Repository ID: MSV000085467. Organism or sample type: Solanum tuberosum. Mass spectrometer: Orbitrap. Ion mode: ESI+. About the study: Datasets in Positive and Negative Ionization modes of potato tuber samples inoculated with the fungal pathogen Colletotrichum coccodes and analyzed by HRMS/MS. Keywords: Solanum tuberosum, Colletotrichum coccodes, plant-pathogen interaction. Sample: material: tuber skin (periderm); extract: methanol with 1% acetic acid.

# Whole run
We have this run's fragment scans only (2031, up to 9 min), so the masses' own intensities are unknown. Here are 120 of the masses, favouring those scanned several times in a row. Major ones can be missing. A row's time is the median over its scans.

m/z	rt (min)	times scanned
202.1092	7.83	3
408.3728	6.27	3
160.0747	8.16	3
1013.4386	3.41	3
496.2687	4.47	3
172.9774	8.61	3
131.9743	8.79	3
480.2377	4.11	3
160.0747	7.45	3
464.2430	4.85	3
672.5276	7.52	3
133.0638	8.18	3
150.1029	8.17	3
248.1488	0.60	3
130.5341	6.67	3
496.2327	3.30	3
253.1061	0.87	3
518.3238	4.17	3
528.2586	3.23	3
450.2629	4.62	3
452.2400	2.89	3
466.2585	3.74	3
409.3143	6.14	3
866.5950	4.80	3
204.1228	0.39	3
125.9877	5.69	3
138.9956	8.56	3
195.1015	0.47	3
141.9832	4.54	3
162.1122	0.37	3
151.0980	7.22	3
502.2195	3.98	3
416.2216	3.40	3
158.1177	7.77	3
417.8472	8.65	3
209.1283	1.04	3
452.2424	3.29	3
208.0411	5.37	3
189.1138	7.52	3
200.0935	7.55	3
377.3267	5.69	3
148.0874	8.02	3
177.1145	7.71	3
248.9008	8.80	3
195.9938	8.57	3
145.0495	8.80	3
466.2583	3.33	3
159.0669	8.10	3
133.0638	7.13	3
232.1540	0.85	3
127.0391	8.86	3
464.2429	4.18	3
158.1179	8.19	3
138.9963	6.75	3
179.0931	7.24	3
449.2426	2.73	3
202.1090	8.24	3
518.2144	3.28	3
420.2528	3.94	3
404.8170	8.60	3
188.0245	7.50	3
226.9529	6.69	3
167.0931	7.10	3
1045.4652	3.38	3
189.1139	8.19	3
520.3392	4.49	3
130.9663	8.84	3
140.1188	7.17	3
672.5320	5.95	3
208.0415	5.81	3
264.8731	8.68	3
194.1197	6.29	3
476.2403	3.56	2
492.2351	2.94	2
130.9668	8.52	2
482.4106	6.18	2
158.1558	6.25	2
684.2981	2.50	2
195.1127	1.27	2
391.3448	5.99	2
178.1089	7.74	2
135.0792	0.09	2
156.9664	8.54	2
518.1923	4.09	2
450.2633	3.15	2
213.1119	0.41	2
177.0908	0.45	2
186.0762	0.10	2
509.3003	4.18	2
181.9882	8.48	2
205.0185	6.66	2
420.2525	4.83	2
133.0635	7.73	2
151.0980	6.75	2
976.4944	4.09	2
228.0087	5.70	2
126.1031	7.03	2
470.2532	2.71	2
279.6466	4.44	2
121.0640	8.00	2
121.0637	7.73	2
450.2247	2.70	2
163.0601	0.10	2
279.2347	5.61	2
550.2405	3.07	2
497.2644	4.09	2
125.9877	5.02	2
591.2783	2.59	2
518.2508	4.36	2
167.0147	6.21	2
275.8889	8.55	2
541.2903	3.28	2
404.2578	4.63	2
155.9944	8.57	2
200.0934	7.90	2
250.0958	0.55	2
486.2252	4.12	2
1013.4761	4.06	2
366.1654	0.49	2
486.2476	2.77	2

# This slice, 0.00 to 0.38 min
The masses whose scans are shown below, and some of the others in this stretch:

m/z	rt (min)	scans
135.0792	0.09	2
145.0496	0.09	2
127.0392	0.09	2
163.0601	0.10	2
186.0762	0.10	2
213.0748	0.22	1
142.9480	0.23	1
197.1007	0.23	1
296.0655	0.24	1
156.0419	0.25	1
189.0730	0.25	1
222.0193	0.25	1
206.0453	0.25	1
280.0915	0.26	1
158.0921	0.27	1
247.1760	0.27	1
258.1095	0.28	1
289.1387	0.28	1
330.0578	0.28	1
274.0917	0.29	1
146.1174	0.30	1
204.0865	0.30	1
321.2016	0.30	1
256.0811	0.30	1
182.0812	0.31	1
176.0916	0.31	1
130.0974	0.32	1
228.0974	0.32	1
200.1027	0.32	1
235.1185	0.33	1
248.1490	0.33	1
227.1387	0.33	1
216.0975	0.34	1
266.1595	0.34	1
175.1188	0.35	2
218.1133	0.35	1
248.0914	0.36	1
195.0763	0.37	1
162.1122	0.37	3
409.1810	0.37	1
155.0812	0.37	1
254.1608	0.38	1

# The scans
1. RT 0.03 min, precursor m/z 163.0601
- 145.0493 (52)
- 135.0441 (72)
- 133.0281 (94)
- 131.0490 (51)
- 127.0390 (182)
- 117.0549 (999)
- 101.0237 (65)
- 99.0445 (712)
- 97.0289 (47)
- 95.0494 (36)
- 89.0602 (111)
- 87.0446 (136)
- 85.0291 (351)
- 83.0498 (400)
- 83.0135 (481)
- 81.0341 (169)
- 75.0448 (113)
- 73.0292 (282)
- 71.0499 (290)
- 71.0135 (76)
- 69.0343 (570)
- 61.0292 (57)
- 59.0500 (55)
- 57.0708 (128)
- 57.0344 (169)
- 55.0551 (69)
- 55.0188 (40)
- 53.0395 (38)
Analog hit: Mannitol | OCC(O)C(O)C(O)C(O)CO | [M+H-H2O]+ | delta -2.0157 | -H2. Ion formula C6H11O5+. The formula is firmer than the structure.
Fragment ions:
55.0188 C3H3O+ loss of C3H8O4
57.0344 C3H5O+ loss of C3H6O4
59.0500 C3H7O+ loss of C3H4O4
61.0292 C2H5O2+ loss of C4H6O3
69.0343 C4H5O+ loss of C2H6O4
71.0135 C3H3O2+ loss of C3H8O3
71.0499 C4H7O+ loss of C2H4O4
73.0292 C3H5O2+ loss of C3H6O3
75.0448 C3H7O2+ loss of C3H4O3
81.0341 C5H5O+
83.0135 C4H3O2+
83.0498 C5H7O+ loss of CH4O4
85.0291 C4H5O2+ loss of C2H6O3
87.0446 C4H7O2+ loss of C2H4O3
97.0289 C5H5O2+
99.0445 C5H7O2+ loss of CH2O2 + H2O
101.0237 C4H5O3+ loss of C2H6O2
117.0549 C5H9O3+ loss of CH2O2
127.0390 C6H7O3+ loss of 2 H2O
145.0493 C6H9O4+ loss of H2O

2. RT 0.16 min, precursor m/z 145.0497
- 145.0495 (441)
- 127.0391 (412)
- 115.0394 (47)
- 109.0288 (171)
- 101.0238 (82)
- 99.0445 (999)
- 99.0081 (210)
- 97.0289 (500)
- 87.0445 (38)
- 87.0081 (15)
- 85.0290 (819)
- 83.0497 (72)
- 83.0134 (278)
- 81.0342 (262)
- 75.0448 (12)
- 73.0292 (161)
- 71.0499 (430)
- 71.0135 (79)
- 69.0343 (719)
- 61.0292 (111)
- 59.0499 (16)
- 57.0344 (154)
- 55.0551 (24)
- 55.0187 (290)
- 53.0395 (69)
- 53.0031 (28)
Ion formula C6H9O4+; adduct and structure open. Estimated probability 1.00.
Fragment ions:
53.0395 C4H5+ loss of C2H4O4
55.0187 C3H3O+ loss of C3H6O3
57.0344 C3H5O+ loss of C3H4O3
61.0292 C2H5O2+ loss of C4H4O2
69.0343 C4H5O+ loss of C2H4O3
71.0135 C3H3O2+ loss of C3H6O2
71.0499 C4H7O+ loss of C2H2O3
73.0292 C3H5O2+ loss of C3H4O2
81.0342 C5H5O+ loss of CH2O2 + H2O
83.0134 C4H3O2+ loss of C2H6O2
83.0497 C5H7O+ loss of CH2O3
85.0290 C4H5O2+ loss of C2H4O2
97.0289 C5H5O2+ loss of CH4O2
99.0081 C4H3O3+ loss of C2H6O
99.0445 C5H7O2+ loss of CH2O2
101.0238 C4H5O3+ loss of C2H4O
109.0288 C6H5O2+ loss of 2 H2O
115.0394 C5H7O3+ loss of CH2O
127.0391 C6H7O3+ loss of H2O
145.0495 C6H9O4+ precursor

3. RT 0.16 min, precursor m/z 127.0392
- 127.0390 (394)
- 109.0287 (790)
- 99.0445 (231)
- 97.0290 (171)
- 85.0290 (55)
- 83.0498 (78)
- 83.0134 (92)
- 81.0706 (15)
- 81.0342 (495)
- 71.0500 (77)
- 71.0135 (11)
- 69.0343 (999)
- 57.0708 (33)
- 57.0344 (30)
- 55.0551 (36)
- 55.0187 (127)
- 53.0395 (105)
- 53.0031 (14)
Level 3: related to the [M+H-H2O]+ ion of Monomethyl glutaric acid, COC(=O)CCCC(=O)O, with -H2 (-2.0157 Da). That gives C6H7O3+. The scaffold is a hypothesis.
Fragment ions:
53.0031 C3HO+ loss of C3H6O2
53.0395 C4H5+ loss of C2H2O3
55.0187 C3H3O+ loss of C3H4O2
55.0551 C4H7+ loss of C2O3
57.0344 C3H5O+ loss of C3H2O2
69.0343 C4H5O+ loss of C2H2O2
71.0135 C3H3O2+ loss of C3H4O
71.0500 C4H7O+ loss of C2O2
81.0342 C5H5O+ loss of CH2O2
83.0134 C4H3O2+ loss of C2H4O
83.0498 C5H7O+ loss of CO2
85.0290 C4H5O2+ loss of C2H2O
97.0290 C5H5O2+ loss of CH2O
99.0445 C5H7O2+ loss of CO
109.0287 C6H5O2+ loss of H2O
127.0390 C6H7O3+ precursor

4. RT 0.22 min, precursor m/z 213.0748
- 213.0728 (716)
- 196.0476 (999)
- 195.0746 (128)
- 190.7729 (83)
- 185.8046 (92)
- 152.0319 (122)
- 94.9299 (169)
Ion formula C6H14KN4O2+; adduct and structure open. Another ion of the same compound would help confirm this.

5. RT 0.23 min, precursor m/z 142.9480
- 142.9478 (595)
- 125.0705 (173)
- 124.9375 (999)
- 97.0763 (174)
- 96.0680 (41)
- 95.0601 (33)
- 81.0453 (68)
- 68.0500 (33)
Precursor loses H2O to 124.9375.

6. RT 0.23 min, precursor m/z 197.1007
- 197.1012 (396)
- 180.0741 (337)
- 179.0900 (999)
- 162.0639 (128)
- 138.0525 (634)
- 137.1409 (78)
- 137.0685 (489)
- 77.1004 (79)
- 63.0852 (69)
Putatively Arginine (C6H14N4O2, [M+Na]+): N=C(N)NCCCC(N)C(=O)O.
Fragment ions:
137.0685 C5H10N2NaO+ loss of CH4N2O
138.0525 C5H9NNaO2+ loss of CH5N3
179.0900 C6H12N4NaO+ loss of H2O
180.0741 C6H11N3NaO2+ loss of NH3
197.1012 C6H14N4NaO2+ precursor

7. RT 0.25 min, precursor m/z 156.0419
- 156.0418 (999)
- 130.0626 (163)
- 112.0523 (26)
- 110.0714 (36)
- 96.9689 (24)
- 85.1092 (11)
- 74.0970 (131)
Precursor loses CO2 to 112.0523, C3H9N to 96.9689.

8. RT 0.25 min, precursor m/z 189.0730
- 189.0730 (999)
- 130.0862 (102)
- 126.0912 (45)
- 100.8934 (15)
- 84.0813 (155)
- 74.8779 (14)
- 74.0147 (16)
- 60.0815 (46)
No confident match or formula.

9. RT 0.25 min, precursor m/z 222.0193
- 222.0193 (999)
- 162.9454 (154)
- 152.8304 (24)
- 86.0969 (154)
Tentative composition C5H13KNO4S+. This scan alone may not settle the call.

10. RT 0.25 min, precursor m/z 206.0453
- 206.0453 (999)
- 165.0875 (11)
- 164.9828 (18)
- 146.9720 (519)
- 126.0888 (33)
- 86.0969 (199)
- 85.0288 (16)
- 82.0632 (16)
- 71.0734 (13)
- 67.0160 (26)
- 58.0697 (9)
Likely choline sulfate, C[N+](C)(C)CCOS(=O)(=O)[O-] (C5H13NO4S, [M+Na]+). Estimated probability 0.80. Likely class: Organic sulfuric acids and derivatives.
Fragment ions:
67.0160 C2H4NaO+ loss of C3H9NO3S
86.0969 C5H12N+ loss of HNaO4S
126.0888 C5H13NNaO+ from *OCC[N+](C)(C)C
146.9720 C2H4NaO4S+ loss of C3H9N
206.0453 C5H13NNaO4S+ precursor
Candidates for C5H13NO4S [M+Na]+, with the chance of each:
choline sulfate, C[N+](C)(C)CCOS(=O)(=O)[O-] 0.80
something else 0.20

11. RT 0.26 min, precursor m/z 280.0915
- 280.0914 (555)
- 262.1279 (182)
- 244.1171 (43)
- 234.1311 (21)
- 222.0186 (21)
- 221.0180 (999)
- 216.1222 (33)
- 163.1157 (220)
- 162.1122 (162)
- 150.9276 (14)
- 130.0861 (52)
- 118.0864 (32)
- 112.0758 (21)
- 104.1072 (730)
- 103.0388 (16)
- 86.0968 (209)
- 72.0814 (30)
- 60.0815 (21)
Best structure, with high confidence: Glycero-3-phosphocholine, C[N+](C)(C)CCOP(=O)([O-])OCC(O)CO (C8H20NO6P, [M+Na]+).

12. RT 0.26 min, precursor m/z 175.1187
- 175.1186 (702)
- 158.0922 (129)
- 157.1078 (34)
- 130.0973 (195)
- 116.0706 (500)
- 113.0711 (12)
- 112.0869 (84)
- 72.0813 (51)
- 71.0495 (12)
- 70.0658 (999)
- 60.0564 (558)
C6H14N4O2, seen as [M+H]+. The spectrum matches Arginine, N=C(N)NCCCC(N)C(=O)O (MSI level 2).
Fragment ions:
70.0658 C4H8N+ loss of C2H7N3O2
71.0495 C4H7O+ loss of C2H8N4O
72.0813 C4H10N+ loss of C2H5N3O2
112.0869 C5H10N3+ loss of CH5NO2
116.0706 C5H10NO2+ from *CCCC(N)C(=O)O
130.0973 C5H12N3O+ loss of CH3NO
158.0922 C6H12N3O2+ loss of NH3
175.1186 C6H15N4O2+ precursor

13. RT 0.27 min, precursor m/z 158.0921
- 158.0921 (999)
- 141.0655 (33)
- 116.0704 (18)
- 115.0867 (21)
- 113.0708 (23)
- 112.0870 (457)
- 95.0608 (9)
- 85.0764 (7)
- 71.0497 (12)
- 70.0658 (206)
Appears at about the same time as scan 12, and the two masses fit one molecule, C6H14N4O2, as [M+H]+ there and [M+H-NH3]+ here. The ion is then C6H12N3O2+.
Fragment ions:
70.0658 C4H8N+ loss of C2H4N2O2
112.0870 C5H10N3+ loss of CH2O2
113.0708 C5H9N2O+ loss of CH3NO
115.0867 C5H11N2O+ loss of HNCO
116.0704 C5H10NO2+ loss of CH2N2
141.0655 C6H9N2O2+ loss of NH3
158.0921 C6H12N3O2+ precursor
Candidates for C6H11N3O2 [M+H]+, with the chance of each:
2-amino-5-(cyanoamino)pentanoic acid, N#CNCCCC(N)C(=O)O 0.30
NC1=NCCCC(C(=O)O)N1 0.23
2-amino-2-(propyliminomethylimino)acetic acid, CCCN=CN=C(N)C(=O)O 0.04
something else 0.43

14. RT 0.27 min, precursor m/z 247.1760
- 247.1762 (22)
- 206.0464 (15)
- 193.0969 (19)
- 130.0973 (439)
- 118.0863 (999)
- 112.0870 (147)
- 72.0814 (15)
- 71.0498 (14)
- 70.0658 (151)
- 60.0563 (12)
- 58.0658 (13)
Candidate ion formulas, none certain: C10H23N4O3+, score 0.67. The first would be C10H22N4O3 as [M+H]+. If C10H23N4O3+: peaks explained: 130.0973 C5H12N3O+, 118.0863 C5H12NO2+, 112.0870 C5H10N3+, 70.0658 C4H8N+.

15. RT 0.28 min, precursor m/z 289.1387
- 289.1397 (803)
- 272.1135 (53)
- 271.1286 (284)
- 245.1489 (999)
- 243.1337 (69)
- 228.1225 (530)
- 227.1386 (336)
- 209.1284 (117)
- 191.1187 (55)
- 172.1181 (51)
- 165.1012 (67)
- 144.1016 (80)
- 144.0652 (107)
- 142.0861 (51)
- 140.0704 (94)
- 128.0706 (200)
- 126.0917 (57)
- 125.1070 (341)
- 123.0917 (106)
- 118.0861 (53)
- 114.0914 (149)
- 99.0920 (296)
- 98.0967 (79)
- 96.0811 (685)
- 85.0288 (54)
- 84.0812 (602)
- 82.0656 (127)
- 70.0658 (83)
Tentative composition C12H21N2O6+. Estimated probability 0.63.
Fragment ions:
70.0658 C4H8N+
82.0656 C5H8N+
84.0812 C5H10N+
85.0288 C4H5O2+
96.0811 C6H10N+ loss of C6H11NO6
98.0967 C6H12N+ loss of C6H9NO6
99.0920 C5H11N2+ loss of C7H10O6
114.0914 C6H12NO+ loss of C6H9NO5
118.0861 C5H12NO2+ loss of C7H9NO4
123.0917 C7H11N2+ loss of C5H10O6
125.1070 C7H13N2+ loss of C5H8O6
126.0917 C7H12NO+ loss of C5H9NO5
128.0706 C6H10NO2+ loss of C6H11NO4
140.0704 C7H10NO2+ loss of C5H11NO4
142.0861 C7H12NO2+ loss of C5H9NO4
144.0652 C6H10NO3+ loss of C6H11NO3
144.1016 C7H14NO2+ loss of C5H7NO4
191.1187 C11H15N2O+
209.1284 C11H17N2O2+ loss of CH4O4
227.1386 C11H19N2O3+ loss of CH2O3
243.1337 C11H19N2O4+ loss of CH2O2
271.1286 C12H19N2O5+ loss of H2O
272.1135 C12H18NO6+ loss of NH3
289.1397 C12H21N2O6+ precursor

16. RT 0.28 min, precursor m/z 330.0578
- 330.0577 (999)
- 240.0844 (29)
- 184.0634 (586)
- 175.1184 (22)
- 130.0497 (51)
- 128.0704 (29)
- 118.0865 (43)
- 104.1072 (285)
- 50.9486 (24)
Tentative composition C11H17KNO8+. Another ion of the same compound would help confirm this.

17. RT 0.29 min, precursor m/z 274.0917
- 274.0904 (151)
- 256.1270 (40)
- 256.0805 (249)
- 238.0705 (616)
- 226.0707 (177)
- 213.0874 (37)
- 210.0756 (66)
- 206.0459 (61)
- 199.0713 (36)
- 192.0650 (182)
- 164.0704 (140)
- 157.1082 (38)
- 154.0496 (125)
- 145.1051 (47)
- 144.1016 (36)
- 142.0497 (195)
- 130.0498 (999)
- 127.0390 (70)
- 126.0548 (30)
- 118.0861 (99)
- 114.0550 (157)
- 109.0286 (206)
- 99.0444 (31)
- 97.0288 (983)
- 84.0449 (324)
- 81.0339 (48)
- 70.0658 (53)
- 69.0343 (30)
Ion formula C11H16NO7+; adduct and structure open. Estimated probability 0.99.
Fragment ions:
70.0658 C4H8N+
81.0339 C5H5O+ loss of C6H11NO6
84.0449 C4H6NO+ loss of C7H10O6
97.0288 C5H5O2+ loss of C6H11NO5
109.0286 C6H5O2+ loss of C5H11NO5
114.0550 C5H8NO2+ loss of C6H8O5
118.0861 C5H12NO2+ loss of C6H4O5
127.0390 C6H7O3+ loss of C5H9NO4
130.0498 C5H8NO3+ loss of C6H8O4
142.0497 C6H8NO3+ loss of C5H8O4
154.0496 C7H8NO3+ loss of C4H8O4
164.0704 C9H10NO2+ loss of C2H6O5
206.0459 C10H8NO4+
210.0756 C10H12NO4+ loss of CH2O2 + H2O
226.0707 C10H12NO5+ loss of CH4O2
274.0904 C11H16NO7+ precursor
Candidates for C11H17NO8 [M+H-H2O]+, with the chance of each:
N-Fructosyl pyroglutamate, O=C(O)C1CCC(=O)N1CC1(O)OC(CO)C(O)C1O 0.12
O=C(O)C1CCC(=O)N1CC1(O)OCC(O)C(O)C1O 0.07
O=C(CN1C(=O)CCC1C(=O)O)C(O)C(O)C(O)CO 0.04
something else 0.77

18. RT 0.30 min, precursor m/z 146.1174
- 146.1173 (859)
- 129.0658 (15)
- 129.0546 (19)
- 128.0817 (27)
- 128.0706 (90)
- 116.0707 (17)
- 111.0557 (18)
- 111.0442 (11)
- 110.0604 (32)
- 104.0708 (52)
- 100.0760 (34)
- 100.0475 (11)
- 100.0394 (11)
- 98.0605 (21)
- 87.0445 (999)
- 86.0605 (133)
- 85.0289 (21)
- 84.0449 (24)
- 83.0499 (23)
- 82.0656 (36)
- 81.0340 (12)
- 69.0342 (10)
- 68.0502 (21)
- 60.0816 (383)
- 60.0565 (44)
Ion formula C7H16NO2+; adduct and structure open. Estimated probability 1.00.
Fragment ions:
60.0816 C3H10N+ loss of C4H6O2
86.0605 C4H8NO+ loss of C3H8O
87.0445 C4H7O2+ loss of C3H9N
104.0708 C4H10NO2+ loss of C3H6
146.1173 C7H16NO2+ precursor
Candidates for C7H16NO2 [M]+, with the chance of each:
Acetylcholine, CC(=O)OCC[N+](C)(C)C 0.39
Deoxycarnitine, C[N+](C)(C)CCCC(=O)O 0.13
something else 0.48

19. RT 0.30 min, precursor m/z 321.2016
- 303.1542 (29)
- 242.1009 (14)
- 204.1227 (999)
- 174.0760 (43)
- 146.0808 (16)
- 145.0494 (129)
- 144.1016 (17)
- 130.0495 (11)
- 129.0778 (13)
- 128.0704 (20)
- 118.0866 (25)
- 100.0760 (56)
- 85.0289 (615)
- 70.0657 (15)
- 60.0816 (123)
Tentative composition C14H29N2O6+. Estimated probability 0.67.
Fragment ions:
60.0816 C3H10N+
85.0289 C4H5O2+
100.0760 C5H10NO+
145.0494 C6H9O4+ loss of C8H20N2O2
174.0760 C7H12NO4+ loss of C7H17NO2
204.1227 C9H18NO4+ loss of C5H11NO2

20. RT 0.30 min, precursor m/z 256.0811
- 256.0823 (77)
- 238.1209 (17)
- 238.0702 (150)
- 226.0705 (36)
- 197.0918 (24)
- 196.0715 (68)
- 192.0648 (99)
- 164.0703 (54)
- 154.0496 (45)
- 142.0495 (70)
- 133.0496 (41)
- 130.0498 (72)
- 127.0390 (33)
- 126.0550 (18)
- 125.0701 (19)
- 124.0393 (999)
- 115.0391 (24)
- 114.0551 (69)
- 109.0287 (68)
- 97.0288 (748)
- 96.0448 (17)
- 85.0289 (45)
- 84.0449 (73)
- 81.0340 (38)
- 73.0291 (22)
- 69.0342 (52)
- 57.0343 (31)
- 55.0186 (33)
Ion formula C11H14NO6+; adduct and structure open. Estimated probability 0.99.
Fragment ions:
69.0342 C4H5O+ loss of C7H9NO5
84.0449 C4H6NO+ loss of C7H8O5
85.0289 C4H5O2+ loss of C7H9NO4
97.0288 C5H5O2+ loss of C6H9NO4
109.0287 C6H5O2+ loss of C5H9NO4
114.0551 C5H8NO2+ loss of C6H6O4
124.0393 C6H6NO2+ loss of C5H8O4
130.0498 C5H8NO3+ loss of C6H6O3
133.0496 C5H9O4+ loss of C6H5NO2
142.0495 C6H8NO3+ loss of C5H6O3
154.0496 C7H8NO3+ loss of C4H6O3
164.0703 C9H10NO2+ loss of C2H4O4
256.0823 C11H14NO6+ precursor

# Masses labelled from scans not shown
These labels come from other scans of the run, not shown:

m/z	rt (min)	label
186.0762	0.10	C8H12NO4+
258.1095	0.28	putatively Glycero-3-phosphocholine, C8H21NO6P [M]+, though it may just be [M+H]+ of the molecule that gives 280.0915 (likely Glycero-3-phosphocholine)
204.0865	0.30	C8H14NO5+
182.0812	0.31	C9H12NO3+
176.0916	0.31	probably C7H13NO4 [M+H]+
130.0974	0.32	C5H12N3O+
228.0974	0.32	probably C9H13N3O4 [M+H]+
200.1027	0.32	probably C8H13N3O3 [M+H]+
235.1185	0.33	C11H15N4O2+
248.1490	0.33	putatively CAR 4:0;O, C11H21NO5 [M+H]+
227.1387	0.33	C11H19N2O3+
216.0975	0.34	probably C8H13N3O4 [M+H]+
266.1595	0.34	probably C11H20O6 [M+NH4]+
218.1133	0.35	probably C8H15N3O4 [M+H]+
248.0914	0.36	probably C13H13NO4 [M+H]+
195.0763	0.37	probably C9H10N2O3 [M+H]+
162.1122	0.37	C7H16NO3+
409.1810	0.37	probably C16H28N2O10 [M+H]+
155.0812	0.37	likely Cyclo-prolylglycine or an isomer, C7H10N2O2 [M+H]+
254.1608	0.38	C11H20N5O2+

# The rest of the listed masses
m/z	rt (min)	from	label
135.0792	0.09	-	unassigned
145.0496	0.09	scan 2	C6H9O4+
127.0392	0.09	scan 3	C6H7O3+
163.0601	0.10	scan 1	C6H11O5+
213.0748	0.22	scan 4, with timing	probably [M+K]+ of the molecule that gives 197.1007 (putatively Arginine)
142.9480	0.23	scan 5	unassigned
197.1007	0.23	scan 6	putatively Arginine, C6H14N4O2 [M+Na]+
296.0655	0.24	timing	probably [M+K]+ of the molecule that gives 280.0915 (likely Glycero-3-phosphocholine)
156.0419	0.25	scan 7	unassigned
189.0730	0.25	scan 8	unassigned
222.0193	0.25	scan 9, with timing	probably [M+K]+ of the molecule that gives 206.0453 (likely choline sulfate)
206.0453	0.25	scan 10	likely choline sulfate, C5H13NO4S [M+Na]+
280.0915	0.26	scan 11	likely Glycero-3-phosphocholine, C8H20NO6P [M+Na]+
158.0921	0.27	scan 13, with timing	probably [M+H-NH3]+ of the molecule that gives 175.1188 (putatively Arginine)
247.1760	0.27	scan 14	unassigned
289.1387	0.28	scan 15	tentatively C12H21N2O6+
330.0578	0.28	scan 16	tentatively C11H17KNO8+
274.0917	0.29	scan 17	C11H16NO7+
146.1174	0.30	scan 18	C7H16NO2+
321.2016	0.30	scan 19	tentatively C14H29N2O6+
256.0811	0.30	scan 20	C11H14NO6+
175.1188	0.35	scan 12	putatively Arginine, C6H14N4O2 [M+H]+

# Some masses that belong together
- At 0.23 min, 2 masses probably come from one molecule, putatively Arginine (C6H14N4O2): 197.1007 [M+Na]+ and 213.0748 [M+K]+.
- At 0.25 min, 2 masses probably come from one molecule, likely choline sulfate (C5H13NO4S): 206.0453 [M+Na]+ and 222.0193 [M+K]+.
- At 0.26 min, 2 masses probably come from one molecule, likely Glycero-3-phosphocholine (C8H20NO6P): 280.0915 [M+Na]+ and 296.0655 [M+K]+.
- At 0.35 min, 2 masses probably come from one molecule, putatively Arginine (C6H14N4O2): 175.1188 [M+H]+ and 158.0921 [M+H-NH3]+.